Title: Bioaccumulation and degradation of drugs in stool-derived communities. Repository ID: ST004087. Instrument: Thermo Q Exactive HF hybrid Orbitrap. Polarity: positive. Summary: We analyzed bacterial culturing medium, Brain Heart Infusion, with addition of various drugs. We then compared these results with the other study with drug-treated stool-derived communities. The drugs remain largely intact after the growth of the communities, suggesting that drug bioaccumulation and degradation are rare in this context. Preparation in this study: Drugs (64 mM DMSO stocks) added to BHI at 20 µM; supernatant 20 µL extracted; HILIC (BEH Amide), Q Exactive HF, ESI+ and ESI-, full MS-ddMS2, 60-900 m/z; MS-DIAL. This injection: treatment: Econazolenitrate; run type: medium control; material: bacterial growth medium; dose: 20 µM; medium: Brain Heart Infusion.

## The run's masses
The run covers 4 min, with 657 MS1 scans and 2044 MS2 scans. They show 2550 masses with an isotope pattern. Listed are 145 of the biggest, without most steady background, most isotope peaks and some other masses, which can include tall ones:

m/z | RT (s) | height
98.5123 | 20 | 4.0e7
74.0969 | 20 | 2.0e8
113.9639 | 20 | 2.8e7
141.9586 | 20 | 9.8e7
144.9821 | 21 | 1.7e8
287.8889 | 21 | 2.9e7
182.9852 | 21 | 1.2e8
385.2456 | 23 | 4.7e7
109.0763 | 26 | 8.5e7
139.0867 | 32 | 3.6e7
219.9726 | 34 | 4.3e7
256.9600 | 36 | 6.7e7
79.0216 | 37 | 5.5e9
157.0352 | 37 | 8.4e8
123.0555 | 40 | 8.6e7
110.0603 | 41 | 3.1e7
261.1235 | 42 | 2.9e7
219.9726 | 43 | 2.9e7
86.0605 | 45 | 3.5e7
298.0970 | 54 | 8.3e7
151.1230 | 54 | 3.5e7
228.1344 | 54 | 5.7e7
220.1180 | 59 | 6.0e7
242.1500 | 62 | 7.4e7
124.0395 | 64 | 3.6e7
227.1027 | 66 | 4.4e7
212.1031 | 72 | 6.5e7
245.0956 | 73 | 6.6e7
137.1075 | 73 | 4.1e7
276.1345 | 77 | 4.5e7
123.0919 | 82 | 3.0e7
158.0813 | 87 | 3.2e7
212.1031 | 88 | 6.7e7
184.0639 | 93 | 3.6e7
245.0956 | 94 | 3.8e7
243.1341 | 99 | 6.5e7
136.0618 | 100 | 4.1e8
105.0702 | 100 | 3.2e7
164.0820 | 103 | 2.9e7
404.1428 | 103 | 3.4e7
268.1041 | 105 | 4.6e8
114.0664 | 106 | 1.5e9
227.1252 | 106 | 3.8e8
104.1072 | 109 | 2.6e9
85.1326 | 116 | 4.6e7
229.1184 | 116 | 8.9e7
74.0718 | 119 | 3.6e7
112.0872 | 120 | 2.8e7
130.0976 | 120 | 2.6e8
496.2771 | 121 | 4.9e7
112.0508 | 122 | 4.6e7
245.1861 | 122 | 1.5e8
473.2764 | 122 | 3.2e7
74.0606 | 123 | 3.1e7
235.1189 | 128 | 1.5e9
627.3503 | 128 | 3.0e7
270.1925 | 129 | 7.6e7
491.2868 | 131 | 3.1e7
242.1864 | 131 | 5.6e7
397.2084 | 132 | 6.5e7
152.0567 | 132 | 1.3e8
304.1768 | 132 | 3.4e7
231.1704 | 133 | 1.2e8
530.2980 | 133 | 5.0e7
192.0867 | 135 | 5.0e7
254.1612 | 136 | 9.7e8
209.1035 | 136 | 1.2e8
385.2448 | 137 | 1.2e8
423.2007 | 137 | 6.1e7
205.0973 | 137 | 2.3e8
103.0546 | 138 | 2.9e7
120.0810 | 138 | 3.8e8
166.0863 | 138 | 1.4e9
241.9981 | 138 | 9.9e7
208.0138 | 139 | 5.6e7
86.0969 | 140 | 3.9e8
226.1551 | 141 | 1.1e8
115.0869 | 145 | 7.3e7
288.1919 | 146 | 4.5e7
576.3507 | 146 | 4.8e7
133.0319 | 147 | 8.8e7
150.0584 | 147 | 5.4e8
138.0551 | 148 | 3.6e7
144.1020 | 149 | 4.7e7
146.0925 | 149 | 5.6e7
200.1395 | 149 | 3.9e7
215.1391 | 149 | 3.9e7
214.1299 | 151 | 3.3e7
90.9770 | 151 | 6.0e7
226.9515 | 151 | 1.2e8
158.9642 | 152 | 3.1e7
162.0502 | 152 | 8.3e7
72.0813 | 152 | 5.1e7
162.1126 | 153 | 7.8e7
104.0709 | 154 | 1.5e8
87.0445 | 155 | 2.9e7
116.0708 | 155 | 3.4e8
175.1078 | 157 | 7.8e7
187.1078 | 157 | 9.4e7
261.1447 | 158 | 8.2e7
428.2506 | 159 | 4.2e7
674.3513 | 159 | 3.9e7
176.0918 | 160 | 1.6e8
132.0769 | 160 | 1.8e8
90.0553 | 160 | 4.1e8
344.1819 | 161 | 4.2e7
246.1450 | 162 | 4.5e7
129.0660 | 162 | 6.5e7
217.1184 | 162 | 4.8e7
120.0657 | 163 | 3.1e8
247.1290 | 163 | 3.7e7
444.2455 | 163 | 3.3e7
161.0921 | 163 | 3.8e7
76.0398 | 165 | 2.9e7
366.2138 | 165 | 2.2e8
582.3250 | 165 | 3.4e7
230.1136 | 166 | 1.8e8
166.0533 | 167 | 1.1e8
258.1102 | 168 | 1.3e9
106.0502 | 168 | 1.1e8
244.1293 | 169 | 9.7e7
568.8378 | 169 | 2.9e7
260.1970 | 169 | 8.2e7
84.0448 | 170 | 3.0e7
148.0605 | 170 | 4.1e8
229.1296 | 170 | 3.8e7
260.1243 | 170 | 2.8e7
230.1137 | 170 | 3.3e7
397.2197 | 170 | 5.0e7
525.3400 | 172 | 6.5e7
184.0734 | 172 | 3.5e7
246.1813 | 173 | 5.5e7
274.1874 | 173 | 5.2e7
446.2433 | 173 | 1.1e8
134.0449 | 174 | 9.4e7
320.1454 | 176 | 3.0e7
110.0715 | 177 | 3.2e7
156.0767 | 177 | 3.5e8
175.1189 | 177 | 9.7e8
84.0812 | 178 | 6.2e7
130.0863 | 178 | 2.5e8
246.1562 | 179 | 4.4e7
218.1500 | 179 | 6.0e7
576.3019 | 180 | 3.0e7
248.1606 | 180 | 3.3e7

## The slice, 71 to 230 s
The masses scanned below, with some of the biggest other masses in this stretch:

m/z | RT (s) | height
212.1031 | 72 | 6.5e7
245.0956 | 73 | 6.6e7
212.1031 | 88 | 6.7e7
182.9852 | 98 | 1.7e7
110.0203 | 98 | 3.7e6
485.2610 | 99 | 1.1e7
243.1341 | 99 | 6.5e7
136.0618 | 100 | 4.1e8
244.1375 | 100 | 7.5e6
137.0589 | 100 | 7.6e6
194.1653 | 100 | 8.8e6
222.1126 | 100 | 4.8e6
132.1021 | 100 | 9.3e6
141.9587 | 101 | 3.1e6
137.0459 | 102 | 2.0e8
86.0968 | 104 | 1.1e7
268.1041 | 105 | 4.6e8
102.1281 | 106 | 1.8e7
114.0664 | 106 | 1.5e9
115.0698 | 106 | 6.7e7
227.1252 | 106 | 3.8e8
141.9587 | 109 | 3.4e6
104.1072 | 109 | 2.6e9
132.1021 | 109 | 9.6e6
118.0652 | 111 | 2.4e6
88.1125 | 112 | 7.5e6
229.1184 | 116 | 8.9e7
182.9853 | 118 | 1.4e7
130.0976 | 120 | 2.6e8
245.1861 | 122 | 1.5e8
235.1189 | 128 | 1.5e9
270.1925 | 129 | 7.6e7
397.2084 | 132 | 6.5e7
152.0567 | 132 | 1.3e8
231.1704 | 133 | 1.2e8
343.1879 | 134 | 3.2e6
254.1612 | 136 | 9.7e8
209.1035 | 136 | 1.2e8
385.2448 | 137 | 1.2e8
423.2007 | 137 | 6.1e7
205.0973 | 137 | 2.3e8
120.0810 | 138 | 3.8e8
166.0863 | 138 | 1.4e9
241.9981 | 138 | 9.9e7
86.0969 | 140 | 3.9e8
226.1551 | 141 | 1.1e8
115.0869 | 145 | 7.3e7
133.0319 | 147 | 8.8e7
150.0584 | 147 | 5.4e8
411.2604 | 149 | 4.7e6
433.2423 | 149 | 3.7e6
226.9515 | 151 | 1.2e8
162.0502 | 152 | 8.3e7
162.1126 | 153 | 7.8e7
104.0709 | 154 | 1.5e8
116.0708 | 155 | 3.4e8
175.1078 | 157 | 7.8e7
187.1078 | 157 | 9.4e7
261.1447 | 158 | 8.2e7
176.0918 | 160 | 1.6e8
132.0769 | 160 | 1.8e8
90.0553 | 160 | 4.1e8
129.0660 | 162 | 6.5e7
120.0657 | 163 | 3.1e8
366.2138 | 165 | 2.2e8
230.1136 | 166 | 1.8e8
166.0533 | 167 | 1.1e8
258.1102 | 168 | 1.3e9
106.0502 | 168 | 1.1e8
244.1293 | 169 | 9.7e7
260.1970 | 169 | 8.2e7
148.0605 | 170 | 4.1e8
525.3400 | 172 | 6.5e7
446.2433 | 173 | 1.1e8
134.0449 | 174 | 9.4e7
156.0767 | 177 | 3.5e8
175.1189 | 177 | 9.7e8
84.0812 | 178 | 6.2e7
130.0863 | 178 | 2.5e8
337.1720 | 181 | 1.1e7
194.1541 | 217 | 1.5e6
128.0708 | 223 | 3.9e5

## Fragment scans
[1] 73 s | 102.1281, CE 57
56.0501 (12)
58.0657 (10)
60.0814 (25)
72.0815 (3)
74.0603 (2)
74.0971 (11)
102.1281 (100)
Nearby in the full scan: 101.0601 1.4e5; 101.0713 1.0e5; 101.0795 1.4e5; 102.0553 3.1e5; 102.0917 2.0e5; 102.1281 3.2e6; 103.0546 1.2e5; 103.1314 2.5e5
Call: Fragments: 74.0971 C4H12N+, 72.0815 C4H10N+, 60.0814 C3H10N+, 58.0657 C3H8N+. Ion formula C6H16N+; adduct and structure open. (p = 1.00)

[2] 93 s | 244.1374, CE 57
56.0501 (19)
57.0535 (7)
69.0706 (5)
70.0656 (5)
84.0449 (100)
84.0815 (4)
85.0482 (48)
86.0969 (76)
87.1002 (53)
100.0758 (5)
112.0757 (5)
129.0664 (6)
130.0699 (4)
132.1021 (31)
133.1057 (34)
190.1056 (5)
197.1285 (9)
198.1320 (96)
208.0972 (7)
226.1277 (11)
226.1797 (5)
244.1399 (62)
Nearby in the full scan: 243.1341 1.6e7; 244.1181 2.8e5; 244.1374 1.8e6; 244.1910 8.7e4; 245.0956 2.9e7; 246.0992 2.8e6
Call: Losses from the precursor: H2O to 226.1277, CH2O2 to 198.1320. Ion formula C11H19N2O4+; adduct and structure open. The selected precursor is its M+1 isotope peak.

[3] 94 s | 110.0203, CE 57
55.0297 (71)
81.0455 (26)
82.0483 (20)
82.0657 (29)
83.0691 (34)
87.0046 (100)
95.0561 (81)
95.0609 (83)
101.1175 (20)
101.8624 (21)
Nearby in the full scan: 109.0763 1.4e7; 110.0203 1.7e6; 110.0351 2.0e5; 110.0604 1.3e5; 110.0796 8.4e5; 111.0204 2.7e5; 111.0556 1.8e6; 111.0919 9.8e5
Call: Likely inorganic or metal-containing ion. A better scan would help confirm this. (p = 0.90)

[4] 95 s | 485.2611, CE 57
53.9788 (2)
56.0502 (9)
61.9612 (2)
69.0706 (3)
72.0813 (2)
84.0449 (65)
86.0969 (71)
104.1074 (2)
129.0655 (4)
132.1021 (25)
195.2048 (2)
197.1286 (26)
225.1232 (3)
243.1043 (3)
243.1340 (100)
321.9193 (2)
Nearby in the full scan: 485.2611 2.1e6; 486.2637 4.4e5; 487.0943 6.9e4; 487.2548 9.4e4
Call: Fragments: 243.1340 C11H19N2O4+, 86.0969 C5H12N+. Tentative composition C22H37N4O8+. (p = 0.90)

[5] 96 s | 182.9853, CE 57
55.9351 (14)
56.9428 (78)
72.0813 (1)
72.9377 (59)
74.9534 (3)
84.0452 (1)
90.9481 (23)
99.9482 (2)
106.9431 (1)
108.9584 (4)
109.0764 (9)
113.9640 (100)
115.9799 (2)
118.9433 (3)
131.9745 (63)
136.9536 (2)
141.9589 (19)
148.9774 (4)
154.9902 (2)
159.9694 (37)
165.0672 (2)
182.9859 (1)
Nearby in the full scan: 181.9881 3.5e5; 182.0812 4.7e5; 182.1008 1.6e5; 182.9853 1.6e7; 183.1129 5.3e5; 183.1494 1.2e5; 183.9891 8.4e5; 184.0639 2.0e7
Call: Likely inorganic or metal-containing ion. (p = 0.80)

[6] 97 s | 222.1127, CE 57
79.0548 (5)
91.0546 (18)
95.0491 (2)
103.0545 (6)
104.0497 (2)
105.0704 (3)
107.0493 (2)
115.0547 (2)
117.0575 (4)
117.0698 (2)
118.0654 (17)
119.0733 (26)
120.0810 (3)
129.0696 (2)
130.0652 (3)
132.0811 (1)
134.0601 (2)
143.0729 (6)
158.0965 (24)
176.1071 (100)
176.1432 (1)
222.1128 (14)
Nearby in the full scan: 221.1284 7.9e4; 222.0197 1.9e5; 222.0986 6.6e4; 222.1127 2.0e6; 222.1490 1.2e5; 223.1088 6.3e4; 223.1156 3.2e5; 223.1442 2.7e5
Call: Losses from the precursor: CH2O2 to 176.1071, CH2O2 + H2O to 158.0965. Assigned ions: 176.1071 C11H14NO+, 158.0965 C11H12N+, 91.0546 C7H7+. [M+H]+ of C12H15NO3; best candidate, uncertain: 2-(2-oxopropylamino)-3-phenylpropanoic acid, CC(=O)CNC(Cc1ccccc1)C(=O)O. (p = 0.65).
Candidates for C12H15NO3 [M+H]+, with the chance of each:
  2-(2-oxopropylamino)-3-phenylpropanoic acid, CC(=O)CNC(Cc1ccccc1)C(=O)O, p=65%
  other, p=35%

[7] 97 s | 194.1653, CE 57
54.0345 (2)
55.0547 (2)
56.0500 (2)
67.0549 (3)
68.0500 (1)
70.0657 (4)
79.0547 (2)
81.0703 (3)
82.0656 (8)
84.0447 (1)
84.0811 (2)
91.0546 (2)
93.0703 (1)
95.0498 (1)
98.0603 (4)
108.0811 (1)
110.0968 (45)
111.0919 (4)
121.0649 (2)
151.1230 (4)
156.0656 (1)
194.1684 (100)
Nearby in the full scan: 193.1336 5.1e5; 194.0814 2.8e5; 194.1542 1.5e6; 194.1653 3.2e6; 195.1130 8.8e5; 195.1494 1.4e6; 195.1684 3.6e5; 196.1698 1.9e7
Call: By mass alone: 151.1230 C9H15N2+, 111.0919 C6H11N2+, 110.0968 C7H12N+, 82.0656 C5H8N+, 70.0657 C4H8N+. Candidate ion formulas, none certain: C11H20N3+, score 0.83. The first would be C11H19N3 as [M+H]+.

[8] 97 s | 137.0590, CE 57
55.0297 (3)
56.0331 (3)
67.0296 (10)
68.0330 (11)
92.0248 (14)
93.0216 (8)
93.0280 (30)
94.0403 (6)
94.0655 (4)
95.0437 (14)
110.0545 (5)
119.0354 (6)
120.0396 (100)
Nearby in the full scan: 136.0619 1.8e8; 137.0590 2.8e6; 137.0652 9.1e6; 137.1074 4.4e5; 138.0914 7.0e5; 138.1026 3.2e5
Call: By mass alone: 94.0403 C4H4N3+, 92.0248 C4H2N3+, 67.0296 C3H3N2+. The spectrum may be mixed.

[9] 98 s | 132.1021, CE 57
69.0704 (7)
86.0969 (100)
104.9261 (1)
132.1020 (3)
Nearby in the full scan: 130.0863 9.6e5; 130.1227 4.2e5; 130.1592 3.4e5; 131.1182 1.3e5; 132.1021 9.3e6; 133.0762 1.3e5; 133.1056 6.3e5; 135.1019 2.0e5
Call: Losses from the precursor: CH2O2 to 86.0969. Assigned product ions: 86.0969 C5H12N+, 69.0704 C5H9+. Likely formula C6H13NO2 ([M+H]+, ion C6H14NO2+). (p = 0.77).
Candidates for C6H13NO2 [M+H]+, with the chance of each:
  Leucine, CC(C)CC(N)C(=O)O, p=34%
  Isoleucine, CCC(C)C(N)C(=O)O, p=8%
  Norleucine, CCCCC(N)C(=O)O, p=3%
  other, p=55%

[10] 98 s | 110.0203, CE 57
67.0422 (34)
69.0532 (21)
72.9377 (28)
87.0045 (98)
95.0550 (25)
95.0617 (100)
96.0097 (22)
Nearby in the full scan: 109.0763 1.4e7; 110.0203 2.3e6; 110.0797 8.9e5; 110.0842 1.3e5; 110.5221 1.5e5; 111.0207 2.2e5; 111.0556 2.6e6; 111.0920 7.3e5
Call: Likely inorganic or metal-containing ion. A better scan would help confirm this. (p = 0.90)

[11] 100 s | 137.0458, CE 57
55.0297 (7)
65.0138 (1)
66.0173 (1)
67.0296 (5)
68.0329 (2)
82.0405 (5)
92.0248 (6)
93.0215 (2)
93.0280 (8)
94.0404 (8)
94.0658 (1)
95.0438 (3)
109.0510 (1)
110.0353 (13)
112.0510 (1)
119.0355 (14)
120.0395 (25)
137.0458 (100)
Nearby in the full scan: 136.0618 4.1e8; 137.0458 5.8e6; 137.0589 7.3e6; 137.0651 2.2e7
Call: Losses from the precursor: H2O to 119.0355, HCN to 110.0353, HNCO to 94.0404. Likely formula C5H4N4O ([M+H]+, ion C5H5N4O+). (p = 0.88) The spectrum may be mixed.
Candidates for C5H4N4O [M+H]+, with the chance of each:
  Hypoxanthine, Oc1ncnc2nc[nH]c12, p=9%
  Allopurinol, Oc1ncnc2n[nH]cc12, p=5%
  other, p=86%

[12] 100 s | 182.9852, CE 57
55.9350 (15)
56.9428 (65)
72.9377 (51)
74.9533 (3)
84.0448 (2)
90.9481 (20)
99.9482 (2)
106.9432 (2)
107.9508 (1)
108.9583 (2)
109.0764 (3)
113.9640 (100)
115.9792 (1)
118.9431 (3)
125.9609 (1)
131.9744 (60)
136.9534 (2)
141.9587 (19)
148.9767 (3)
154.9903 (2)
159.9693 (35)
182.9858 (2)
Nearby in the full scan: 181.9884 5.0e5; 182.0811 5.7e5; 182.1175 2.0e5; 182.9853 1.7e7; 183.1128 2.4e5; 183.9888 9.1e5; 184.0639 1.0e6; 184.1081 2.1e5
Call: Likely inorganic or metal-containing ion. (p = 0.80)

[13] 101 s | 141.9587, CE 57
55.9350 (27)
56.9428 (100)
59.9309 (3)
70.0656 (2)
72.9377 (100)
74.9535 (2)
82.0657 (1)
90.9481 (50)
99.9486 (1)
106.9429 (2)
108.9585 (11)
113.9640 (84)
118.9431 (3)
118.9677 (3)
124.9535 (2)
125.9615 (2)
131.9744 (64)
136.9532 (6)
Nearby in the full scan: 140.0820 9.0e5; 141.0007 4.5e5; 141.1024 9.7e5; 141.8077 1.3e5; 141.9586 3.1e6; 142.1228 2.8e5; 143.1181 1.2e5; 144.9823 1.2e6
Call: Likely inorganic or metal-containing ion. (p = 0.80)

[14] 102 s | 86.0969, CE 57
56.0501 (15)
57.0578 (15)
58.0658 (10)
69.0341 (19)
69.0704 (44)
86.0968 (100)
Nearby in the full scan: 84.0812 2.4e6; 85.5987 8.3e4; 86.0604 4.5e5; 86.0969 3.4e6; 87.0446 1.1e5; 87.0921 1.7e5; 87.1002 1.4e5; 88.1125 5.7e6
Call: Losses from the precursor: NH3 to 69.0704, C2H4 to 58.0658. Peaks explained: 69.0704 C5H9+, 56.0501 C3H6N+. Likely formula C5H11N ([M+H]+, ion C5H12N+). (p = 0.86).
Candidates for C5H11N [M+H]+, with the chance of each:
  Piperidine, C1CCNCC1, p=39%
  3-methylbutan-1-imine, CC(C)CC=N, p=10%
  2-methylbutan-1-imine, CCC(C)C=N, p=4%
  other, p=47%

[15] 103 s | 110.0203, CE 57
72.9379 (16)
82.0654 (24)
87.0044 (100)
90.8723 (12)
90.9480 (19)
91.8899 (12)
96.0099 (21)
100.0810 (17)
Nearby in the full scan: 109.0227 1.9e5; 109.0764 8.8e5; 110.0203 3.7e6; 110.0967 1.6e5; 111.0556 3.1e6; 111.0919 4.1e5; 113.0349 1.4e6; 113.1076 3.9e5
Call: Likely inorganic or metal-containing ion. A better scan would help confirm this. (p = 0.90)

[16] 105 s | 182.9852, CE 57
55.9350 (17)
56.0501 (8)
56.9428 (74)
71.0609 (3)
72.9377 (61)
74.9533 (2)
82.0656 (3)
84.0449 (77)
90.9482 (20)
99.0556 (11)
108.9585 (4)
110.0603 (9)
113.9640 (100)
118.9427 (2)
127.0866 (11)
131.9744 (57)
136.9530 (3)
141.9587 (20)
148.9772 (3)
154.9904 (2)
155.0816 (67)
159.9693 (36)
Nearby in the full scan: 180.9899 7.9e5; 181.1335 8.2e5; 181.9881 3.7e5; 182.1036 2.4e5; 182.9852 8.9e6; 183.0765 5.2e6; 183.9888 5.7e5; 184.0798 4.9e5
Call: Likely inorganic or metal-containing ion. (p = 0.80)

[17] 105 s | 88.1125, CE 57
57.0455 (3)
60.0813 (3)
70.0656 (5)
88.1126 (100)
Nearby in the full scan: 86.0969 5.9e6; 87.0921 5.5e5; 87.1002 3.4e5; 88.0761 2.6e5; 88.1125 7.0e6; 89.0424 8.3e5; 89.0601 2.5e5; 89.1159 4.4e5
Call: Losses from the precursor: C2H4 to 60.0813. Ion formula C5H14N+; adduct and structure open. A better scan would help confirm this.

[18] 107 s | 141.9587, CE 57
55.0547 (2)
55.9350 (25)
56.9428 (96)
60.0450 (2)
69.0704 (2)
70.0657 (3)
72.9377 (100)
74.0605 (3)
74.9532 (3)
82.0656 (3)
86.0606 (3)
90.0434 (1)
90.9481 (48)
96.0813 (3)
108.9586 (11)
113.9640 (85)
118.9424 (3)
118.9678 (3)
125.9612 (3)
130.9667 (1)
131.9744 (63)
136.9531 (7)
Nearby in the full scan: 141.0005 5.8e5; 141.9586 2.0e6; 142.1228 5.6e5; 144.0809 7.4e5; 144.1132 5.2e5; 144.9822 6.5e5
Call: Likely inorganic or metal-containing ion. (p = 0.80)

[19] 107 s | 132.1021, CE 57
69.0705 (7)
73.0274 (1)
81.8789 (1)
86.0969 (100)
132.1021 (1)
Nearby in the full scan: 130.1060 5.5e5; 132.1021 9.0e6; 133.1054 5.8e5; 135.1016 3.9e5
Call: Losses from the precursor: CH2O2 to 86.0969. Peaks explained: 86.0969 C5H12N+, 69.0705 C5H9+. Likely formula C6H13NO2 ([M+H]+, ion C6H14NO2+). (p = 0.77).
Candidates for C6H13NO2 [M+H]+, with the chance of each:
  Leucine, CC(C)CC(N)C(=O)O, p=29%
  Norleucine, CCCCC(N)C(=O)O, p=8%
  other, p=63%

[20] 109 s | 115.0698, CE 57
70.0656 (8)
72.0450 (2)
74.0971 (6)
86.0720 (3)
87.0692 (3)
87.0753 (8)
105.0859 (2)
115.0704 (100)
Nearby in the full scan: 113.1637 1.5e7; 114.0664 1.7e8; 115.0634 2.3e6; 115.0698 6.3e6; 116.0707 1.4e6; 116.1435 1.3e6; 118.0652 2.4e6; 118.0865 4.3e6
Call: Losses from the precursor: CO to 87.0753. Ion formula C4H8N3O+; adduct and structure open. The selected precursor is its M+1 isotope peak.

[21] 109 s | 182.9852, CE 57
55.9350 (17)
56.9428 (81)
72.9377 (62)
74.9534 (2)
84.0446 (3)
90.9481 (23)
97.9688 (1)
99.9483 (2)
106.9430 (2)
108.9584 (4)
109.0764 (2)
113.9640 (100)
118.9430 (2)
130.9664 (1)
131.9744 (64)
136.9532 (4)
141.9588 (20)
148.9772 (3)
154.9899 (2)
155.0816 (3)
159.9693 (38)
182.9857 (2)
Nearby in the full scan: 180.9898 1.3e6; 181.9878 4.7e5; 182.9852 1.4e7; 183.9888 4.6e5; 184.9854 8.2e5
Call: Likely inorganic or metal-containing ion. (p = 0.80)

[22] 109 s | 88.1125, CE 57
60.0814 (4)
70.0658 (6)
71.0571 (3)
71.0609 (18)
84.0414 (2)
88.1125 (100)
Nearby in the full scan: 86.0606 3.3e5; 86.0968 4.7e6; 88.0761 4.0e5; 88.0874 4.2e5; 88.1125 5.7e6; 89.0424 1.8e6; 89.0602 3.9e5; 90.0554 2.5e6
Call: Losses from the precursor: C2H4 to 60.0814. Ion formula C5H14N+; adduct and structure open. A better scan would help confirm this.

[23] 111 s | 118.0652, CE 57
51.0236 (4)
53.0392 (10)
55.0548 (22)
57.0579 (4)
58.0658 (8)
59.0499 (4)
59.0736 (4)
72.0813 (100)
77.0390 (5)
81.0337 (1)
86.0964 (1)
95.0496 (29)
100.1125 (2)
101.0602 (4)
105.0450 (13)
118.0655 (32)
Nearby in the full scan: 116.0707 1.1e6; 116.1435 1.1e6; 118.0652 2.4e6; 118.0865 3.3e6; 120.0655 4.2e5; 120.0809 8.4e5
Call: Ion formula C8H8N+; adduct and structure open. A better scan would help confirm this. Much of the strong signal is not assigned to this ion. The spectrum may be mixed.

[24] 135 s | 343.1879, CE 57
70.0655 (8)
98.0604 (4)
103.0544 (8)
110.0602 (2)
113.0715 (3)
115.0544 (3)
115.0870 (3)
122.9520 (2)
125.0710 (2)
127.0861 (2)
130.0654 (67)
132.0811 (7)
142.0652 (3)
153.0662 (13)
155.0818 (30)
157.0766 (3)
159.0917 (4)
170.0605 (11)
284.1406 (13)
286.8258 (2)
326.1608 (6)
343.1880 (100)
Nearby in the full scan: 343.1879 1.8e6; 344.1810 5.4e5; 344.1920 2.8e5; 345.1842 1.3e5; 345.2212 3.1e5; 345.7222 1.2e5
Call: Fragment formulas: 155.0818 C7H11N2O2+, 130.0654 C9H8N+. [M+H]+ of C17H22N6O2; a weak lead is NC(N)=NCCCC1NC(=O)C(Cc2c[nH]c3ccccc23)NC1=O or something close to it. (p = 0.63) Class: Indoles and derivatives.

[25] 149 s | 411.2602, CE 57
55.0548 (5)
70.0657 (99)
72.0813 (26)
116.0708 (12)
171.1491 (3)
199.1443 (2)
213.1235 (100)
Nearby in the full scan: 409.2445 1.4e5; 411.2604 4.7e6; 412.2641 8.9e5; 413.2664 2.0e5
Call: Peaks explained: 213.1235 C10H17N2O3+, 70.0657 C4H8N+. Likely CC(C)C(N)C(=O)NC(C(=O)N1CCCC1C(=O)N1CCCC1C(=O)O)C(C)C or a close isomer (C20H34N4O5, [M+H]+). (p = 0.75) Class: Polypeptides.

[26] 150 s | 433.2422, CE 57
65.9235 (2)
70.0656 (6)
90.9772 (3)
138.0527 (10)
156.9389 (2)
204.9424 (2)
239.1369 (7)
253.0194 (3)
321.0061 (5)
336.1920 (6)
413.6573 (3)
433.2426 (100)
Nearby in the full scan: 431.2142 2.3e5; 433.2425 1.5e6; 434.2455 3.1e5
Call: Comes out with scan 25, and together they fit one molecule, C20H34N4O5, as [M+H]+ there and [M+Na]+ here. The ion is then C20H34N4NaO5+.
Candidates for C20H34N4O5 [M+Na]+, with the chance of each:
  CC(C)C(N)C(=O)NC(C(=O)N1CCCC1C(=O)N1CCCC1C(=O)O)C(C)C, p=27%
  other, p=73%

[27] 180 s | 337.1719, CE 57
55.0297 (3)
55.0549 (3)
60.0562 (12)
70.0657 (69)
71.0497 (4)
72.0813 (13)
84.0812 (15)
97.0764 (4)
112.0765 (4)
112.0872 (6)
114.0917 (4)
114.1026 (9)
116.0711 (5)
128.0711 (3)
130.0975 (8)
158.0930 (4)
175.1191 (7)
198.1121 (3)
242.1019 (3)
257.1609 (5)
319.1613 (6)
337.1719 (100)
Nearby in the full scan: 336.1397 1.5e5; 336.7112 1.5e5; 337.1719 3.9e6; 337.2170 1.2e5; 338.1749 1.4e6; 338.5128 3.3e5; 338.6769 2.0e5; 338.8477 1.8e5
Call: Losses from the precursor: C6H10O5 to 175.1191. By mass alone: 130.0975 C5H12N3O+, 114.1026 C5H12N3+, 84.0812 C5H10N+, 72.0813 C4H10N+, 70.0657 C4H8N+. Possible markers: 84.0812 (lysine or pipecolate immonium), 70.0657 (proline immonium). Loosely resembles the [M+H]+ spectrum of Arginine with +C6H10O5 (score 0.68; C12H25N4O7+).

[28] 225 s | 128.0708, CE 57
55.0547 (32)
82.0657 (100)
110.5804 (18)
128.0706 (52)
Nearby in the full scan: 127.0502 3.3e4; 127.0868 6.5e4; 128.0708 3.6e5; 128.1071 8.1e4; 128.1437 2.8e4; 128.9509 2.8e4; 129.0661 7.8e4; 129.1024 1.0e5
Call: Losses from the precursor: CH2O2 to 82.0657. Assigned ions: 82.0657 C5H8N+, 55.0547 C4H7+. Ion formula C6H10NO2+; adduct and structure open. (p = 1.00).
Candidates, with the chance of each:
  O=C(O)C1=NCCCC1 as [M+H]+, p=31%
  Isoguvacine, O=C(O)C1=CCNCC1 as [M+H]+, p=7%
  O=C(O)C1CCC(O)CN1 as [M+H-H2O]+, p=4%
  4-Methylene-proline, C=C1CNC(C(=O)O)C1 as [M+H]+, p=4%
  other, p=54%

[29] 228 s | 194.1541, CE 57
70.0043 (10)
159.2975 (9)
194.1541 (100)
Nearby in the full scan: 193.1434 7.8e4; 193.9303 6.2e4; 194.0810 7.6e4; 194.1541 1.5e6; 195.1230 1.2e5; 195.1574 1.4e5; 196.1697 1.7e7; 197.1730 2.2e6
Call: Ion formula C12H20NO+; adduct and structure open. A better scan would help confirm this.

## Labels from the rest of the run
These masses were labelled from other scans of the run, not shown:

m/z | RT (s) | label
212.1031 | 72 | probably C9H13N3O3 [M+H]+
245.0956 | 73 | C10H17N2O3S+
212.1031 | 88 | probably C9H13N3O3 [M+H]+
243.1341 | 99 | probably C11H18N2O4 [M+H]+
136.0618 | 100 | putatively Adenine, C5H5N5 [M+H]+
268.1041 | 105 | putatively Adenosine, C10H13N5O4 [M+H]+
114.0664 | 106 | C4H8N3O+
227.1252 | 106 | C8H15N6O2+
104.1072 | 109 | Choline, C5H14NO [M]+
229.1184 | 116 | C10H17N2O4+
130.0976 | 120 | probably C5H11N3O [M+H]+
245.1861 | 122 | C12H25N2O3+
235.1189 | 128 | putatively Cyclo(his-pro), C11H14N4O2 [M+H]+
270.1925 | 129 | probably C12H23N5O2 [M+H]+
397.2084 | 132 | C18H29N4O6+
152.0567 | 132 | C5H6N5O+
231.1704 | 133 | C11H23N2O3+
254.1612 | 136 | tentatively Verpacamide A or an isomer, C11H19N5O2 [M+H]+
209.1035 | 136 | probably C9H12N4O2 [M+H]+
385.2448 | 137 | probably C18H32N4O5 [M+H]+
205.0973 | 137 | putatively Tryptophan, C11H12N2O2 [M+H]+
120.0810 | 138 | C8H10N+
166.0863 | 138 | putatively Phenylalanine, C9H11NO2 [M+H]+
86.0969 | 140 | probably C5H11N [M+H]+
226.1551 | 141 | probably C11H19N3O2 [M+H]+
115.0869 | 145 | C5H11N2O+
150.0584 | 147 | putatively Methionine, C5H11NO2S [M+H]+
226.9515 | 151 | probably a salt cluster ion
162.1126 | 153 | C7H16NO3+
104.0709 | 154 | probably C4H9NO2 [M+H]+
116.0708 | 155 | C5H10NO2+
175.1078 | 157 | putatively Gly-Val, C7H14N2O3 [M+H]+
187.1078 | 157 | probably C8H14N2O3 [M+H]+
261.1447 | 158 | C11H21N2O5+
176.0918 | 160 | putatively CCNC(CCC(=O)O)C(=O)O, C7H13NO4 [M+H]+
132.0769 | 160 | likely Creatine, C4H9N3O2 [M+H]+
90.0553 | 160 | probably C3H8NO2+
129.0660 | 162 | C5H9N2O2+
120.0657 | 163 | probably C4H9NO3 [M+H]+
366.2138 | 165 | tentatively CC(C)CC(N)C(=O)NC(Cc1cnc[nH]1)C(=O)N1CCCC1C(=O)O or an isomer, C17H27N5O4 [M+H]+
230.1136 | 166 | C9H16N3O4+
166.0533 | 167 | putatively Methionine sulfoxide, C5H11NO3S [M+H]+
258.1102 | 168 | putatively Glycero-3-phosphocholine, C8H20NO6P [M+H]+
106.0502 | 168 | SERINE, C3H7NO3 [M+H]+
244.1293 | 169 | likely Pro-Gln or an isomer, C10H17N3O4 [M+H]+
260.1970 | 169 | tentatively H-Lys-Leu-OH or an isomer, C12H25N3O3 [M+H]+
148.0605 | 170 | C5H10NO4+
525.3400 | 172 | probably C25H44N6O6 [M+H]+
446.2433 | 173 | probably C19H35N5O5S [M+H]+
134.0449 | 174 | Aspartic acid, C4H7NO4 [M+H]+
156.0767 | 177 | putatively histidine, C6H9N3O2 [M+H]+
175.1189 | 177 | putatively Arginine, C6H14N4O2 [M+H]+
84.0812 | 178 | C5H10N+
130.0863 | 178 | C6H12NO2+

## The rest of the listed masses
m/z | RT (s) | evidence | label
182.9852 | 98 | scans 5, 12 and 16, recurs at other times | probably an inorganic or metal-containing ion (perhaps background, or a peak's tail)
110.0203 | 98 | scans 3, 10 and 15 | probably an inorganic or metal-containing ion
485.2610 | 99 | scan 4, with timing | probably [2M+H]+ of the molecule that gives 243.1341 (C11H18N2O4)
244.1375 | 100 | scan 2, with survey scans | probably an isotope peak of 243.1341
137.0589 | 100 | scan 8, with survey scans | probably an isotope peak of 136.0618
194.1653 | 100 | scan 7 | unlabelled
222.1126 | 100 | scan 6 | tentatively 2-(2-oxopropylamino)-3-phenylpropanoic acid, C12H15NO3 [M+H]+
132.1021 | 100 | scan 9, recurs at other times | probably C6H13NO2 [M+H]+ (perhaps background, or a peak's tail)
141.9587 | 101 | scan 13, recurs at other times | probably an inorganic or metal-containing ion (perhaps background, or a peak's tail)
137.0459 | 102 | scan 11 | probably C5H4N4O [M+H]+ (the spectrum may be mixed)
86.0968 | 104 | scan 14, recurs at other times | probably C5H11N [M+H]+ (perhaps background, or a peak's tail)
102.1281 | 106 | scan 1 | C6H16N+
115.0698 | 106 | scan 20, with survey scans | probably an isotope peak of 114.0664
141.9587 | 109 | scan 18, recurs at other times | probably an inorganic or metal-containing ion (perhaps background, or a peak's tail)
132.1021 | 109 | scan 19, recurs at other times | probably C6H13NO2 [M+H]+ (perhaps background, or a peak's tail)
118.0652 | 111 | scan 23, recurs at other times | probably C8H8N+ (the spectrum may be mixed) (perhaps background, or a peak's tail)
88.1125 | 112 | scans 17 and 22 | probably C5H14N+
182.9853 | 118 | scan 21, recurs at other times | probably an inorganic or metal-containing ion (perhaps background, or a peak's tail)
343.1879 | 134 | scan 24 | tentatively NC(N)=NCCCC1NC(=O)C(Cc2c[nH]c3ccccc23)NC1=O or an isomer, C17H22N6O2 [M+H]+
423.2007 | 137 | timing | probably [M+K]+ of the molecule that gives 385.2448 (C18H32N4O5)
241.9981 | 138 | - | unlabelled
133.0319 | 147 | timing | probably [M+H-NH3]+ of the molecule that gives 150.0584 (putatively Methionine)
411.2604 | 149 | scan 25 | likely CC(C)C(N)C(=O)NC(C(=O)N1CCCC1C(=O)N1CCCC1C(=O)O)C(C)C or an isomer, C20H34N4O5 [M+H]+
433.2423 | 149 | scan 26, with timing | probably [M+Na]+ of the molecule that gives 411.2604 (C20H34N4O5)
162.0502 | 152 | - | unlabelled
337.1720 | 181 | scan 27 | unlabelled
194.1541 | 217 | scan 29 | probably C12H20NO+
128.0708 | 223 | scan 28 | C6H10NO2+

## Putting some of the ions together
- At 99 s, 2 masses probably come from one molecule, C11H18N2O4: 243.1341 [M+H]+ and 485.2610 [2M+H]+.
- At 137 s, 2 masses probably come from one molecule, C18H32N4O5: 385.2448 [M+H]+ and 423.2007 [M+K]+.
- At 147 s, 2 masses probably come from one molecule, putatively Methionine (C5H11NO2S): 150.0584 [M+H]+ and 133.0319 [M+H-NH3]+.
- At 149 s, 2 masses probably come from one molecule, likely CC(C)C(N)C(=O)NC(C(=O)N1CCCC1C(=O)N1CCCC1C(=O)O)C(C)C or an isomer (C20H34N4O5): 411.2604 [M+H]+ and 433.2423 [M+Na]+.